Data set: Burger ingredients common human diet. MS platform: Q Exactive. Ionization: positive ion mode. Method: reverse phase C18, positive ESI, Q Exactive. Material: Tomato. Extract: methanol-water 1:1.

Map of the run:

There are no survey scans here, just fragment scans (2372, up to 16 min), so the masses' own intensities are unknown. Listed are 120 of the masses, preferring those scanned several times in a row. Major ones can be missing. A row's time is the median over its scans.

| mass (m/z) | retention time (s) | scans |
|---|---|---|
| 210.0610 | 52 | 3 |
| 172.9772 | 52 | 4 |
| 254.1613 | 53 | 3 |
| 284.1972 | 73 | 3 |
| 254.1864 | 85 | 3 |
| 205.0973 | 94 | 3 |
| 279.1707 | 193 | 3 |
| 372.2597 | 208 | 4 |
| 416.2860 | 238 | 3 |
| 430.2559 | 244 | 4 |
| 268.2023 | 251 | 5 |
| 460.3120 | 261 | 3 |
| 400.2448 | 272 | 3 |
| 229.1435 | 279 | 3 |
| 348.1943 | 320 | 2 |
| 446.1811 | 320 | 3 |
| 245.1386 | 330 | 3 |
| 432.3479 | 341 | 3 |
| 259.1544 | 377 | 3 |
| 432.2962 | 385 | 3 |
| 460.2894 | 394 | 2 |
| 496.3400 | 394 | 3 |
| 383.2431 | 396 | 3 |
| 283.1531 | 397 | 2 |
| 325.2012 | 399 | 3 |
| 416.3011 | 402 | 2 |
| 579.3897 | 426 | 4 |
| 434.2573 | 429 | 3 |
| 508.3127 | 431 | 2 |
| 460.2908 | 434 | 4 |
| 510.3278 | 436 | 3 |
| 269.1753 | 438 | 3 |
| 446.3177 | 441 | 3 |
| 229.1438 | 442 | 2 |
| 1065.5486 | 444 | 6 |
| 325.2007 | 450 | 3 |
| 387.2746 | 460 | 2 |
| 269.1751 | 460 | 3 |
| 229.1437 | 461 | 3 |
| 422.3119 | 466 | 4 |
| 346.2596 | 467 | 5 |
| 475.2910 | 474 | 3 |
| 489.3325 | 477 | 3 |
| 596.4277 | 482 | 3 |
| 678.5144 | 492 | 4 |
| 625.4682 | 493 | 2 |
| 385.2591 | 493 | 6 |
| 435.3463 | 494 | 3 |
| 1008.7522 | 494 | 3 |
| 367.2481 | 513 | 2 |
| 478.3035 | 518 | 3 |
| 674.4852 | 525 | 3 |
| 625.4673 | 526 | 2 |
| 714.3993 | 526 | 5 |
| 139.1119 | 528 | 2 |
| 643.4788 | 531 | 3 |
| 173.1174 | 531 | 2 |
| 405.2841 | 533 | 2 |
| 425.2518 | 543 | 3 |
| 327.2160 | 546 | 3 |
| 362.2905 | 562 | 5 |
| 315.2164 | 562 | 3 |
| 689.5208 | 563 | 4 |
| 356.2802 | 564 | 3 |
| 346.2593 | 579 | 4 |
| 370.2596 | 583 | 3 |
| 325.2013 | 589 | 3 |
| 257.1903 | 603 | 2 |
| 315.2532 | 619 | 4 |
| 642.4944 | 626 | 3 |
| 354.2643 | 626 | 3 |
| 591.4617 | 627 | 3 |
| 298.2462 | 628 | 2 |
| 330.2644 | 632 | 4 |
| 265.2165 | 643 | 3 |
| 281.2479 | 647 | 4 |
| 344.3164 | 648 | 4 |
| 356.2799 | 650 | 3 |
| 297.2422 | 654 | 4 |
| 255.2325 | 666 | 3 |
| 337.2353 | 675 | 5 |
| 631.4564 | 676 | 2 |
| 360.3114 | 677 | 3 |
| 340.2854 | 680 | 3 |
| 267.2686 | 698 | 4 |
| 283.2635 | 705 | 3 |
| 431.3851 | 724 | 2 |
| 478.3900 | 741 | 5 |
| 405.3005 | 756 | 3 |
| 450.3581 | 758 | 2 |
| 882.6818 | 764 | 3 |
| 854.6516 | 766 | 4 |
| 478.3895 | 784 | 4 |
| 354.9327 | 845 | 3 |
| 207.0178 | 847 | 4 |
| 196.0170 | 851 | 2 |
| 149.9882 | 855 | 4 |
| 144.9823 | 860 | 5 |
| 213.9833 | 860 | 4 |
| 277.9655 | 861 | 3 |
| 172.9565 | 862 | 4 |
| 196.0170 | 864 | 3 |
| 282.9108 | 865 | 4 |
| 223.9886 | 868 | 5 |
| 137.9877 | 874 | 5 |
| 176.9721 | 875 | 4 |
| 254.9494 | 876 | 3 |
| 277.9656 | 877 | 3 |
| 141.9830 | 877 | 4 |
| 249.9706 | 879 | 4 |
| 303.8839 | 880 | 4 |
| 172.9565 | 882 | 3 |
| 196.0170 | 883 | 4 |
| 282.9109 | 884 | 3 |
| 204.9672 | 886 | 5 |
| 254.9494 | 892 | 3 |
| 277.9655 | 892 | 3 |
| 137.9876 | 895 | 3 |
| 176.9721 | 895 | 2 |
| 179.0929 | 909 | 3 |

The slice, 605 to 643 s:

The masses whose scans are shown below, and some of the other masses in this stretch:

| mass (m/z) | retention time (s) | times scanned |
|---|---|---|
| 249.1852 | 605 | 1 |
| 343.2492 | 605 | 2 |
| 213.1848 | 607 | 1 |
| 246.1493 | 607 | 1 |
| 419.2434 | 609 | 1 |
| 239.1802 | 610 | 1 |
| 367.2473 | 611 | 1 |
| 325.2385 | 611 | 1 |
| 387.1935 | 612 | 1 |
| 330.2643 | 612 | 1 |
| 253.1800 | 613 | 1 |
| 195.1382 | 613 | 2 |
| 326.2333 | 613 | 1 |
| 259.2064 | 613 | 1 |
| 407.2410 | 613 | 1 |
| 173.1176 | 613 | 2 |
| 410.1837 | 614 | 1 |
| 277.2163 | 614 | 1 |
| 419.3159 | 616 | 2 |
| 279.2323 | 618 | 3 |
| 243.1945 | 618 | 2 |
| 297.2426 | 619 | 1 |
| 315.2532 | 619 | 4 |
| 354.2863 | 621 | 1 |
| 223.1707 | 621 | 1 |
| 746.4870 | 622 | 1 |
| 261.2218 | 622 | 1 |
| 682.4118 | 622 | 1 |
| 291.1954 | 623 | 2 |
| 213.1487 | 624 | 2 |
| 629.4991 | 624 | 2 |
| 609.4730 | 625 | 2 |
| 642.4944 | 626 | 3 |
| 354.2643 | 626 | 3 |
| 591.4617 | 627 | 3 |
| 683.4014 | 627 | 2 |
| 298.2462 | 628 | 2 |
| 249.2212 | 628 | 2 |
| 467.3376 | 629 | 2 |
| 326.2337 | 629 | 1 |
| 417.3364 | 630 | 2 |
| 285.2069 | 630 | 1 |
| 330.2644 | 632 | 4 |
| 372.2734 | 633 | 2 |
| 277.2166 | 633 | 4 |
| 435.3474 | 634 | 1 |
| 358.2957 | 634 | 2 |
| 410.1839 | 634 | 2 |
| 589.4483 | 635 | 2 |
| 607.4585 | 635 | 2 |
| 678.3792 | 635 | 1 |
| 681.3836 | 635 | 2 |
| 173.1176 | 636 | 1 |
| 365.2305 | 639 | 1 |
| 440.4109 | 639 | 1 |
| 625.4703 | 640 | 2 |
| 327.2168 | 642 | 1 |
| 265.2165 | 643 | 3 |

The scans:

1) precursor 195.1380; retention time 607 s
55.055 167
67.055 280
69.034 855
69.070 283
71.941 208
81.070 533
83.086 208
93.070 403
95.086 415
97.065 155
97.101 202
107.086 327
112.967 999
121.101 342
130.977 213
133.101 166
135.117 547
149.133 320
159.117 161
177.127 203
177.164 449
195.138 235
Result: The ion is C12H19O2+.
Peak formulas, by exact mass: 195.138: precursor; 177.127: C12H17O+; 159.117: C12H15+; 149.133: C11H17+; 135.117: C10H15+; 133.101: C10H13+; 107.086: C8H11+; 97.101: C7H13+; 97.065: C6H9O+; 95.086: C7H11+; 93.070: C7H9+; 83.086: C6H11+; 81.070: C6H9+; 69.070: C5H9+; 69.034: C4H5O+; 67.055: C5H7+; 55.055: C4H7+

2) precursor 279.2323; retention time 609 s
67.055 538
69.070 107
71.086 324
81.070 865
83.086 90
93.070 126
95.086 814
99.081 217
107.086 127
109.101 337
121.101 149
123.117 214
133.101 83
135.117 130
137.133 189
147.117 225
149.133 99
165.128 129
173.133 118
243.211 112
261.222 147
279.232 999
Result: The ion is C18H31O2+. Class: Fatty Acyls.
Peak formulas, by exact mass: 279.232: precursor; 261.222: C18H29O+; 243.211: C18H27+; 165.128: C11H17O+; 149.133: C11H17+; 147.117: C11H15+; 137.133: C10H17+; 135.117: C10H15+; 133.101: C10H13+; 123.117: C9H15+; 109.101: C8H13+; 107.086: C8H11+; 99.081: C6H11O+; 95.086: C7H11+; 93.070: C7H9+; 83.086: C6H11+; 81.070: C6H9+; 71.086: C5H11+; 69.070: C5H9+; 67.055: C5H7+

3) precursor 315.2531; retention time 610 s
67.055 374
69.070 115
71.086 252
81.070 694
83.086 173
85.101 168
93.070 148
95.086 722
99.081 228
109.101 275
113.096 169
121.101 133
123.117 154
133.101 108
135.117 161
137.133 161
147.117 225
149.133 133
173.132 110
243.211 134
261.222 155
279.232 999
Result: Ion C18H35O4+, likely [M+H]+ of C18H34O4; structure open. Class: Fatty Acyls.
Peak formulas, by exact mass: 279.232: C18H31O2+; 261.222: C18H29O+; 243.211: C18H27+; 173.132: C13H17+; 149.133: C11H17+; 147.117: C11H15+; 137.133: C10H17+; 135.117: C10H15+; 133.101: C10H13+; 123.117: C9H15+; 113.096: C7H13O+; 109.101: C8H13+; 99.081: C6H11O+; 95.086: C7H11+; 93.070: C7H9+; 85.101: C6H13+; 83.086: C6H11+; 81.070: C6H9+; 71.086: C5H11+; 69.070: C5H9+; 67.055: C5H7+

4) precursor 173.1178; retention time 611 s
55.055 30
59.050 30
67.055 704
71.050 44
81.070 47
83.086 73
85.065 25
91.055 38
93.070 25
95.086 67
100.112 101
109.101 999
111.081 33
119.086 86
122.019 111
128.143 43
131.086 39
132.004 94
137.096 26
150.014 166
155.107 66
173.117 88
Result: The ion is C9H17O3+.
Peak formulas, by exact mass: 173.117: precursor; 155.107: C9H15O2+; 119.086: C9H11+; 109.101: C8H13+; 95.086: C7H11+; 83.086: C6H11+; 81.070: C6H9+; 71.050: C4H7O+; 67.055: C5H7+

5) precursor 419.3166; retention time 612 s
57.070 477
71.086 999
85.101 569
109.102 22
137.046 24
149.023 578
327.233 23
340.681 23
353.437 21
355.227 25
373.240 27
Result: Ranked ion formulas (unconfirmed): C26H43O4+, score 0.81. Top candidate: [M+H]+ of C26H42O4. Assuming C26H43O4+: fragment formulas: 149.023 C8H5O3+, 85.101 C6H13+, 71.086 C5H11+, 57.070 C4H9+. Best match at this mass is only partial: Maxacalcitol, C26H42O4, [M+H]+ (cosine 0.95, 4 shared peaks).

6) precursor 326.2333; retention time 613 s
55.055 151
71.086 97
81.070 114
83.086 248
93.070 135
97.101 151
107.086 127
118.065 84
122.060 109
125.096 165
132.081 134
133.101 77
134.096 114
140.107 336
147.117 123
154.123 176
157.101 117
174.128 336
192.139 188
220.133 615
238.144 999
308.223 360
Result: Ion C18H32NO4+, likely [M+H]+ of C18H31NO4; structure open. Class: Fatty Acyls.
Peak formulas, by exact mass: 308.223: C18H30NO3+; 238.144: C13H20NO3+; 192.139: C12H18NO+; 174.128: C12H16N+; 157.101: C12H13+; 154.123: C9H16NO+; 147.117: C11H15+; 140.107: C8H14NO+; 134.096: C9H12N+; 133.101: C10H13+; 132.081: C9H10N+; 125.096: C8H13O+; 122.060: C7H8NO+; 118.065: C8H8N+; 107.086: C8H11+; 97.101: C7H13+; 93.070: C7H9+; 83.086: C6H11+; 81.070: C6H9+; 71.086: C5H11+; 55.055: C4H7+

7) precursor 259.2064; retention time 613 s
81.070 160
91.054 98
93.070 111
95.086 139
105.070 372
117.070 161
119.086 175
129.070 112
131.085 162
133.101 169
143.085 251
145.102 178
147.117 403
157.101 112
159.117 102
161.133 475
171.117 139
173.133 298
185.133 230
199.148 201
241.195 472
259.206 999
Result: The ion is C18H27O+. Class: Fatty Acyls.
Peak formulas, by exact mass: 259.206: precursor; 241.195: C18H25+; 199.148: C15H19+; 185.133: C14H17+; 173.133: C13H17+; 171.117: C13H15+; 161.133: C12H17+; 159.117: C12H15+; 157.101: C12H13+; 147.117: C11H15+; 145.102: C11H13+; 143.085: C11H11+; 133.101: C10H13+; 131.085: C10H11+; 129.070: C10H9+; 119.086: C9H11+; 117.070: C9H9+; 105.070: C8H9+; 95.086: C7H11+; 93.070: C7H9+; 91.054: C7H7+; 81.070: C6H9+

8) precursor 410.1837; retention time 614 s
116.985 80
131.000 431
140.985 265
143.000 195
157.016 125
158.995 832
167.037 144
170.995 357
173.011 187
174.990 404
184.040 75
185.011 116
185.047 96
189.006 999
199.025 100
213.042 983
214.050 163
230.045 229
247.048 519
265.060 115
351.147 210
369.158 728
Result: Likely metal adduct ion.

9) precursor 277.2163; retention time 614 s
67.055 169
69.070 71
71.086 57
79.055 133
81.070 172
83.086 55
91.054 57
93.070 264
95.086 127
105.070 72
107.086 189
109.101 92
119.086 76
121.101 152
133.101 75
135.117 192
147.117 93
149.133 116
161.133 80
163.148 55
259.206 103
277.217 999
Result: The ion is C18H29O2+. Possibly formed in the source.
Peak formulas, by exact mass: 277.217: precursor; 259.206: C18H27O+; 163.148: C12H19+; 161.133: C12H17+; 149.133: C11H17+; 147.117: C11H15+; 135.117: C10H15+; 133.101: C10H13+; 119.086: C9H11+; 109.101: C8H13+; 107.086: C8H11+; 105.070: C8H9+; 95.086: C7H11+; 93.070: C7H9+; 91.054: C7H7+; 83.086: C6H11+; 81.070: C6H9+; 79.055: C6H7+; 71.086: C5H11+; 69.070: C5H9+; 67.055: C5H7+

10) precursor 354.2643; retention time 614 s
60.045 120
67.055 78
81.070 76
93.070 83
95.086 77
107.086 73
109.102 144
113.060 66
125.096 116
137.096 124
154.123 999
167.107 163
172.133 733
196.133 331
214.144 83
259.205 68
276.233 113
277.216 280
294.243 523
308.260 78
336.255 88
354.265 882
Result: The ion is C20H36NO4+.
Peak formulas, by exact mass: 354.265: precursor; 336.255: C20H34NO3+; 308.260: C19H34NO2+; 294.243: C18H32NO2+; 277.216: C18H29O2+; 276.233: C18H30NO+; 214.144: C11H20NO3+; 196.133: C11H18NO2+; 172.133: C9H18NO2+; 167.107: C10H15O2+; 154.123: C9H16NO+; 137.096: C9H13O+; 125.096: C8H13O+; 113.060: C6H9O2+; 109.102: C8H13+; 107.086: C8H11+; 95.086: C7H11+; 93.070: C7H9+; 81.070: C6H9+; 67.055: C5H7+; 60.045: C2H6NO+

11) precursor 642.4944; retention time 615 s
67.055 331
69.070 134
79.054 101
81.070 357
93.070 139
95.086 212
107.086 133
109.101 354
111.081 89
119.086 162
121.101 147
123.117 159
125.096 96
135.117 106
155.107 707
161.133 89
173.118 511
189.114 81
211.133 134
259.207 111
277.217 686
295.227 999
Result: Tentatively the lipid FA 18:2;O2 (C18H32O4, [2M+NH4]+). This ion alone may not settle the call.
Peak formulas, by exact mass: 295.227: C18H31O3+; 277.217: C18H29O2+; 211.133: C12H19O3+; 173.118: C9H17O3+; 161.133: C12H17+; 155.107: C9H15O2+; 135.117: C10H15+; 125.096: C8H13O+; 123.117: C9H15+; 119.086: C9H11+; 111.081: C7H11O+; 109.101: C8H13+; 107.086: C8H11+; 95.086: C7H11+; 93.070: C7H9+; 81.070: C6H9+; 79.054: C6H7+; 69.070: C5H9+; 67.055: C5H7+

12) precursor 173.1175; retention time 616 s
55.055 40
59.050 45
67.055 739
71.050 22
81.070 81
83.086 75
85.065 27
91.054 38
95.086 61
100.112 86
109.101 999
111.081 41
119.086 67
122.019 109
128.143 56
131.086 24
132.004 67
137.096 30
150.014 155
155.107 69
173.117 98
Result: The ion is C9H17O3+.
Peak formulas, by exact mass: 173.117: precursor; 155.107: C9H15O2+; 119.086: C9H11+; 111.081: C7H11O+; 109.101: C8H13+; 95.086: C7H11+; 83.086: C6H11+; 81.070: C6H9+; 67.055: C5H7+; 59.050: C3H7O+; 55.055: C4H7+

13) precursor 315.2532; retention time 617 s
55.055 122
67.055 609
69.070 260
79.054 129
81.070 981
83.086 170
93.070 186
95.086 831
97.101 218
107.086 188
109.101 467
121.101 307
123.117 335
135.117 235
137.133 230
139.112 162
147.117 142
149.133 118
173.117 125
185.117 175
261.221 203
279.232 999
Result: Tentatively the lipid FA 18:1;O2 (C18H34O4, [M+H]+).
Peak formulas, by exact mass: 279.232: C18H31O2+; 261.221: C18H29O+; 185.117: C10H17O3+; 173.117: C9H17O3+; 149.133: C11H17+; 147.117: C11H15+; 139.112: C9H15O+; 137.133: C10H17+; 135.117: C10H15+; 123.117: C9H15+; 109.101: C8H13+; 107.086: C8H11+; 97.101: C7H13+; 95.086: C7H11+; 93.070: C7H9+; 83.086: C6H11+; 81.070: C6H9+; 79.054: C6H7+; 69.070: C5H9+; 67.055: C5H7+; 55.055: C4H7+

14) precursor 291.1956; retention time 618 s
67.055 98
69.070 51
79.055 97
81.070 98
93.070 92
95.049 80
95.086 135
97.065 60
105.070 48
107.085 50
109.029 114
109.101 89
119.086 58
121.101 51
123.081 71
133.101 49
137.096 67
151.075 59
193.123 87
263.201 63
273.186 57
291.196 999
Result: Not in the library, but it fragments like FA 18:4 offset by +13.9793 = +O -H2. That gives C18H26O3 ([M+H]+). Probably CH2 oxidized to a carbonyl; the site is not known. The scaffold is a hypothesis.
Peak formulas, by exact mass: 291.196: precursor; 273.186: C18H25O2+; 193.123: C12H17O2+; 137.096: C9H13O+; 133.101: C10H13+; 123.081: C8H11O+; 119.086: C9H11+; 109.101: C8H13+; 109.029: C6H5O2+; 107.085: C8H11+; 105.070: C8H9+; 97.065: C6H9O+; 95.086: C7H11+; 95.049: C6H7O+; 93.070: C7H9+; 81.070: C6H9+; 79.055: C6H7+; 69.070: C5H9+; 67.055: C5H7+

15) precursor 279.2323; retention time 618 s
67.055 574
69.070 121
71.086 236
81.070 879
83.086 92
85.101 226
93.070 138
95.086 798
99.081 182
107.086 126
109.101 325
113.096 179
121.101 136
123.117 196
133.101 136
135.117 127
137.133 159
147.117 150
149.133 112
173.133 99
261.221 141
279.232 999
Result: The ion is C18H31O2+. Class: Fatty Acyls.
Peak formulas, by exact mass: 279.232: precursor; 261.221: C18H29O+; 149.133: C11H17+; 147.117: C11H15+; 137.133: C10H17+; 135.117: C10H15+; 133.101: C10H13+; 123.117: C9H15+; 113.096: C7H13O+; 109.101: C8H13+; 107.086: C8H11+; 99.081: C6H11O+; 95.086: C7H11+; 93.070: C7H9+; 85.101: C6H13+; 83.086: C6H11+; 81.070: C6H9+; 71.086: C5H11+; 69.070: C5H9+; 67.055: C5H7+

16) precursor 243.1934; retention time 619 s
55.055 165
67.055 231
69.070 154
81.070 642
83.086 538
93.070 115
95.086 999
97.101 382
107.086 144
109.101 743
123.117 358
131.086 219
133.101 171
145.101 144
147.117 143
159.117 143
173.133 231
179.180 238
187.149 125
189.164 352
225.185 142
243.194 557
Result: No annotation.

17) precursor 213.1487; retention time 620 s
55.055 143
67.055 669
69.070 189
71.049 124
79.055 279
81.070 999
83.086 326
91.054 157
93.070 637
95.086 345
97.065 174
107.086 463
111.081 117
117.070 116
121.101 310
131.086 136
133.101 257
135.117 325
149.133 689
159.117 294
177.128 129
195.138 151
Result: The ion is C12H21O3+.
Peak formulas, by exact mass: 195.138: C12H19O2+; 177.128: C12H17O+; 159.117: C12H15+; 149.133: C11H17+; 135.117: C10H15+; 133.101: C10H13+; 131.086: C10H11+; 117.070: C9H9+; 111.081: C7H11O+; 107.086: C8H11+; 97.065: C6H9O+; 95.086: C7H11+; 93.070: C7H9+; 91.054: C7H7+; 83.086: C6H11+; 81.070: C6H9+; 79.055: C6H7+; 71.049: C4H7O+; 69.070: C5H9+; 67.055: C5H7+; 55.055: C4H7+
Structure candidates for C12H22O4 [M+H-H2O]+, most likely first: Dodecanedioic acid, O=C(O)CCCCCCCCCCC(=O)O 13%; something else 87%

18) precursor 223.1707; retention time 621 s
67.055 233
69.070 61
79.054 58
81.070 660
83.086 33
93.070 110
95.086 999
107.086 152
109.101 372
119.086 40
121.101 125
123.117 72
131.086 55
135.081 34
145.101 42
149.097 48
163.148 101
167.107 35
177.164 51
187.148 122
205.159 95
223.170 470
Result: Low-mass fragments fit 163.148 C12H19+, 123.117 C9H15+, 109.101 C8H13+, 107.086 C8H11+, 95.086 C7H11+, 93.070 C7H9+, 81.070 C6H9+, 79.054 C6H7+, 69.070 C5H9+, 67.055 C5H7+.

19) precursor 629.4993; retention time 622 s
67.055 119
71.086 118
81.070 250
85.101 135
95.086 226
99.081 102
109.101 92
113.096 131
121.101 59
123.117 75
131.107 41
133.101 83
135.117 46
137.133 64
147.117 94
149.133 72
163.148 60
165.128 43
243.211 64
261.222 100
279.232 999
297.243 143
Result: The ion is C36H69O8+.
Peak formulas, by exact mass: 297.243: C18H33O3+; 279.232: C18H31O2+; 261.222: C18H29O+; 243.211: C18H27+; 165.128: C11H17O+; 163.148: C12H19+; 149.133: C11H17+; 147.117: C11H15+; 137.133: C10H17+; 135.117: C10H15+; 133.101: C10H13+; 131.107: C7H15O2+; 123.117: C9H15+; 113.096: C7H13O+; 109.101: C8H13+; 99.081: C6H11O+; 95.086: C7H11+; 85.101: C6H13+; 81.070: C6H9+; 71.086: C5H11+; 67.055: C5H7+

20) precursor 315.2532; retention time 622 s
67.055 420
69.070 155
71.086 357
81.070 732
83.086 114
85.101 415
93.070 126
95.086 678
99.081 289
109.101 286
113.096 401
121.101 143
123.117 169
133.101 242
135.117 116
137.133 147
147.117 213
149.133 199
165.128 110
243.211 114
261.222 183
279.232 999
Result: Ion C18H35O4+, likely [M+H]+ of C18H34O4; structure open.
Peak formulas, by exact mass: 279.232: C18H31O2+; 261.222: C18H29O+; 243.211: C18H27+; 165.128: C11H17O+; 149.133: C11H17+; 147.117: C11H15+; 137.133: C10H17+; 135.117: C10H15+; 133.101: C10H13+; 123.117: C9H15+; 113.096: C7H13O+; 109.101: C8H13+; 99.081: C6H11O+; 95.086: C7H11+; 93.070: C7H9+; 85.101: C6H13+; 83.086: C6H11+; 81.070: C6H9+; 71.086: C5H11+; 69.070: C5H9+; 67.055: C5H7+

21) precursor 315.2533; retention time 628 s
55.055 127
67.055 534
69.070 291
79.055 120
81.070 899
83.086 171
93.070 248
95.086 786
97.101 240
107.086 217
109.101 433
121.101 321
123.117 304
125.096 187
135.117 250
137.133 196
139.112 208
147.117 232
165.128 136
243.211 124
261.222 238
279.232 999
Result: Tentatively the lipid FA 18:1;O2 (C18H34O4, [M+H]+).
Peak formulas, by exact mass: 279.232: C18H31O2+; 261.222: C18H29O+; 243.211: C18H27+; 165.128: C11H17O+; 147.117: C11H15+; 139.112: C9H15O+; 137.133: C10H17+; 135.117: C10H15+; 125.096: C8H13O+; 123.117: C9H15+; 109.101: C8H13+; 107.086: C8H11+; 97.101: C7H13+; 95.086: C7H11+; 93.070: C7H9+; 83.086: C6H11+; 81.070: C6H9+; 79.055: C6H7+; 69.070: C5H9+; 67.055: C5H7+; 55.055: C4H7+

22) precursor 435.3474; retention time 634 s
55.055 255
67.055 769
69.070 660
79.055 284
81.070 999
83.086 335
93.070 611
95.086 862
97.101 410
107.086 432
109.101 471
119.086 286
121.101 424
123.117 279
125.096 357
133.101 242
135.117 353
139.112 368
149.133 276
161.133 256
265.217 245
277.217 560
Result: The ion is C27H47O4+.
Peak formulas, by exact mass: 277.217: C18H29O2+; 265.217: C17H29O2+; 161.133: C12H17+; 149.133: C11H17+; 139.112: C9H15O+; 135.117: C10H15+; 133.101: C10H13+; 125.096: C8H13O+; 123.117: C9H15+; 119.086: C9H11+; 109.101: C8H13+; 107.086: C8H11+; 97.101: C7H13+; 95.086: C7H11+; 93.070: C7H9+; 83.086: C6H11+; 81.070: C6H9+; 79.055: C6H7+; 69.070: C5H9+; 67.055: C5H7+; 55.055: C4H7+

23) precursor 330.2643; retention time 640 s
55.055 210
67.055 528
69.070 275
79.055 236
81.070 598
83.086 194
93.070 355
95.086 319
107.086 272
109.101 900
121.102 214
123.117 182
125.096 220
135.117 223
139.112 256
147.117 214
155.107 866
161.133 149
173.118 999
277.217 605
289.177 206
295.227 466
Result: The ion is C18H36NO4+.
Peak formulas, by exact mass: 295.227: C18H31O3+; 277.217: C18H29O2+; 173.118: C9H17O3+; 161.133: C12H17+; 155.107: C9H15O2+; 147.117: C11H15+; 139.112: C9H15O+; 135.117: C10H15+; 125.096: C8H13O+; 123.117: C9H15+; 109.101: C8H13+; 107.086: C8H11+; 95.086: C7H11+; 93.070: C7H9+; 83.086: C6H11+; 81.070: C6H9+; 79.055: C6H7+; 69.070: C5H9+; 67.055: C5H7+; 55.055: C4H7+

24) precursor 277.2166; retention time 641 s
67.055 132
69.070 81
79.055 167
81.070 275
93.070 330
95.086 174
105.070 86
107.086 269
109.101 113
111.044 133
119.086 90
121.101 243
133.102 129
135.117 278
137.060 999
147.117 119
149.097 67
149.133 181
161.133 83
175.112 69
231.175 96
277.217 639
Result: The ion is C18H29O2+. Class: Fatty Acyls.
Peak formulas, by exact mass: 277.217: precursor; 231.175: C16H23O+; 175.112: C12H15O+; 161.133: C12H17+; 149.133: C11H17+; 149.097: C10H13O+; 147.117: C11H15+; 137.060: C8H9O2+; 135.117: C10H15+; 133.102: C10H13+; 119.086: C9H11+; 111.044: C6H7O2+; 109.101: C8H13+; 107.086: C8H11+; 105.070: C8H9+; 95.086: C7H11+; 93.070: C7H9+; 81.070: C6H9+; 79.055: C6H7+; 69.070: C5H9+; 67.055: C5H7+

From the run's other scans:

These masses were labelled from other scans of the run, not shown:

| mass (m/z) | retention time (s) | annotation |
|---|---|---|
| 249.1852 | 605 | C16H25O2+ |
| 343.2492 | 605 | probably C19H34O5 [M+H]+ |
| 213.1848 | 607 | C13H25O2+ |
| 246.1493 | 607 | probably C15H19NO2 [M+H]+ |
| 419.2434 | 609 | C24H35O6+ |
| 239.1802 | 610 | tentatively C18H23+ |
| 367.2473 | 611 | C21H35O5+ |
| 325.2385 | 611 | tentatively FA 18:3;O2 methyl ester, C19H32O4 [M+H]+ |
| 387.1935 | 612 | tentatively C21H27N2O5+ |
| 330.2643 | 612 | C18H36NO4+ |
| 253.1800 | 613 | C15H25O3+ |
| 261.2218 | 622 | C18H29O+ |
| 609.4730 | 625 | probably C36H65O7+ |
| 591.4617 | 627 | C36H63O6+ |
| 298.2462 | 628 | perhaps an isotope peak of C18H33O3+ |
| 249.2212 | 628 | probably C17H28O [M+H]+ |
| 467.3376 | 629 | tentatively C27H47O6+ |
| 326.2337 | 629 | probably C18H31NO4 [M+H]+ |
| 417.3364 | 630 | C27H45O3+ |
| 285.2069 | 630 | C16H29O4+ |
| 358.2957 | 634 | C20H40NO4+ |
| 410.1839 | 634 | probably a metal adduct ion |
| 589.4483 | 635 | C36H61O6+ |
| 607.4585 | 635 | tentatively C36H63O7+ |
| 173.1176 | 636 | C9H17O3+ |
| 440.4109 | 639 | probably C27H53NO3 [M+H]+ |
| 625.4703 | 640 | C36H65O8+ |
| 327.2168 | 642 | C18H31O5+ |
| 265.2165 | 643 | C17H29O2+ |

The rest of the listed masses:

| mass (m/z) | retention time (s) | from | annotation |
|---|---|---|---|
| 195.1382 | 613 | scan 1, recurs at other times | C12H19O2+ (perhaps background, or a peak's tail) |
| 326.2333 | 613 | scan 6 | probably C18H31NO4 [M+H]+ |
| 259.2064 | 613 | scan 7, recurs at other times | C18H27O+ (perhaps background, or a peak's tail) |
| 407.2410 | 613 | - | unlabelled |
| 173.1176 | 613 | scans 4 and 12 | C9H17O3+ |
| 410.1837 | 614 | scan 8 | probably a metal adduct ion |
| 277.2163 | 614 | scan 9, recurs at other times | C18H29O2+ (perhaps background, or a peak's tail) |
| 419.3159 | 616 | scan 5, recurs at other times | unlabelled (perhaps background, or a peak's tail) |
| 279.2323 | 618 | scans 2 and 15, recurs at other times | C18H31O2+ (perhaps background, or a peak's tail) |
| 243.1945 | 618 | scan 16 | unlabelled |
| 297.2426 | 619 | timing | probably [M+H-H2O]+ of the molecule that gives 315.2532 (tentatively FA 18:1;O2) |
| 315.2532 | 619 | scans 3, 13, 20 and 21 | tentatively FA 18:1;O2, C18H34O4 [M+H]+ |
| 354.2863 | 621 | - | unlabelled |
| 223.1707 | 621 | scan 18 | unlabelled |
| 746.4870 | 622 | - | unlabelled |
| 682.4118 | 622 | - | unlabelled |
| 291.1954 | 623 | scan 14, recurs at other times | probably C18H26O3 [M+H]+ (perhaps background, or a peak's tail) |
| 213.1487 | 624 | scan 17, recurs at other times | C12H21O3+ (perhaps background, or a peak's tail) |
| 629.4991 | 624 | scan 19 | C36H69O8+ |
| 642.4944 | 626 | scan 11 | tentatively FA 18:2;O2, C18H32O4 [2M+NH4]+ |
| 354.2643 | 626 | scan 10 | C20H36NO4+ |
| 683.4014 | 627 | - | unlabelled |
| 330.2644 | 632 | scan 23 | C18H36NO4+ |
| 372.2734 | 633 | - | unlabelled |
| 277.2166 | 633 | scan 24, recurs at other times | C18H29O2+ (perhaps background, or a peak's tail) |
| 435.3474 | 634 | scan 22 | C27H47O4+ |
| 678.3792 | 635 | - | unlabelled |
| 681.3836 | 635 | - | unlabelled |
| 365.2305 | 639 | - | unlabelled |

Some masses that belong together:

- At 619 s, 2 masses probably come from one molecule, tentatively FA 18:1;O2 (C18H34O4): 315.2532 [M+H]+ and 297.2426 [M+H-H2O]+.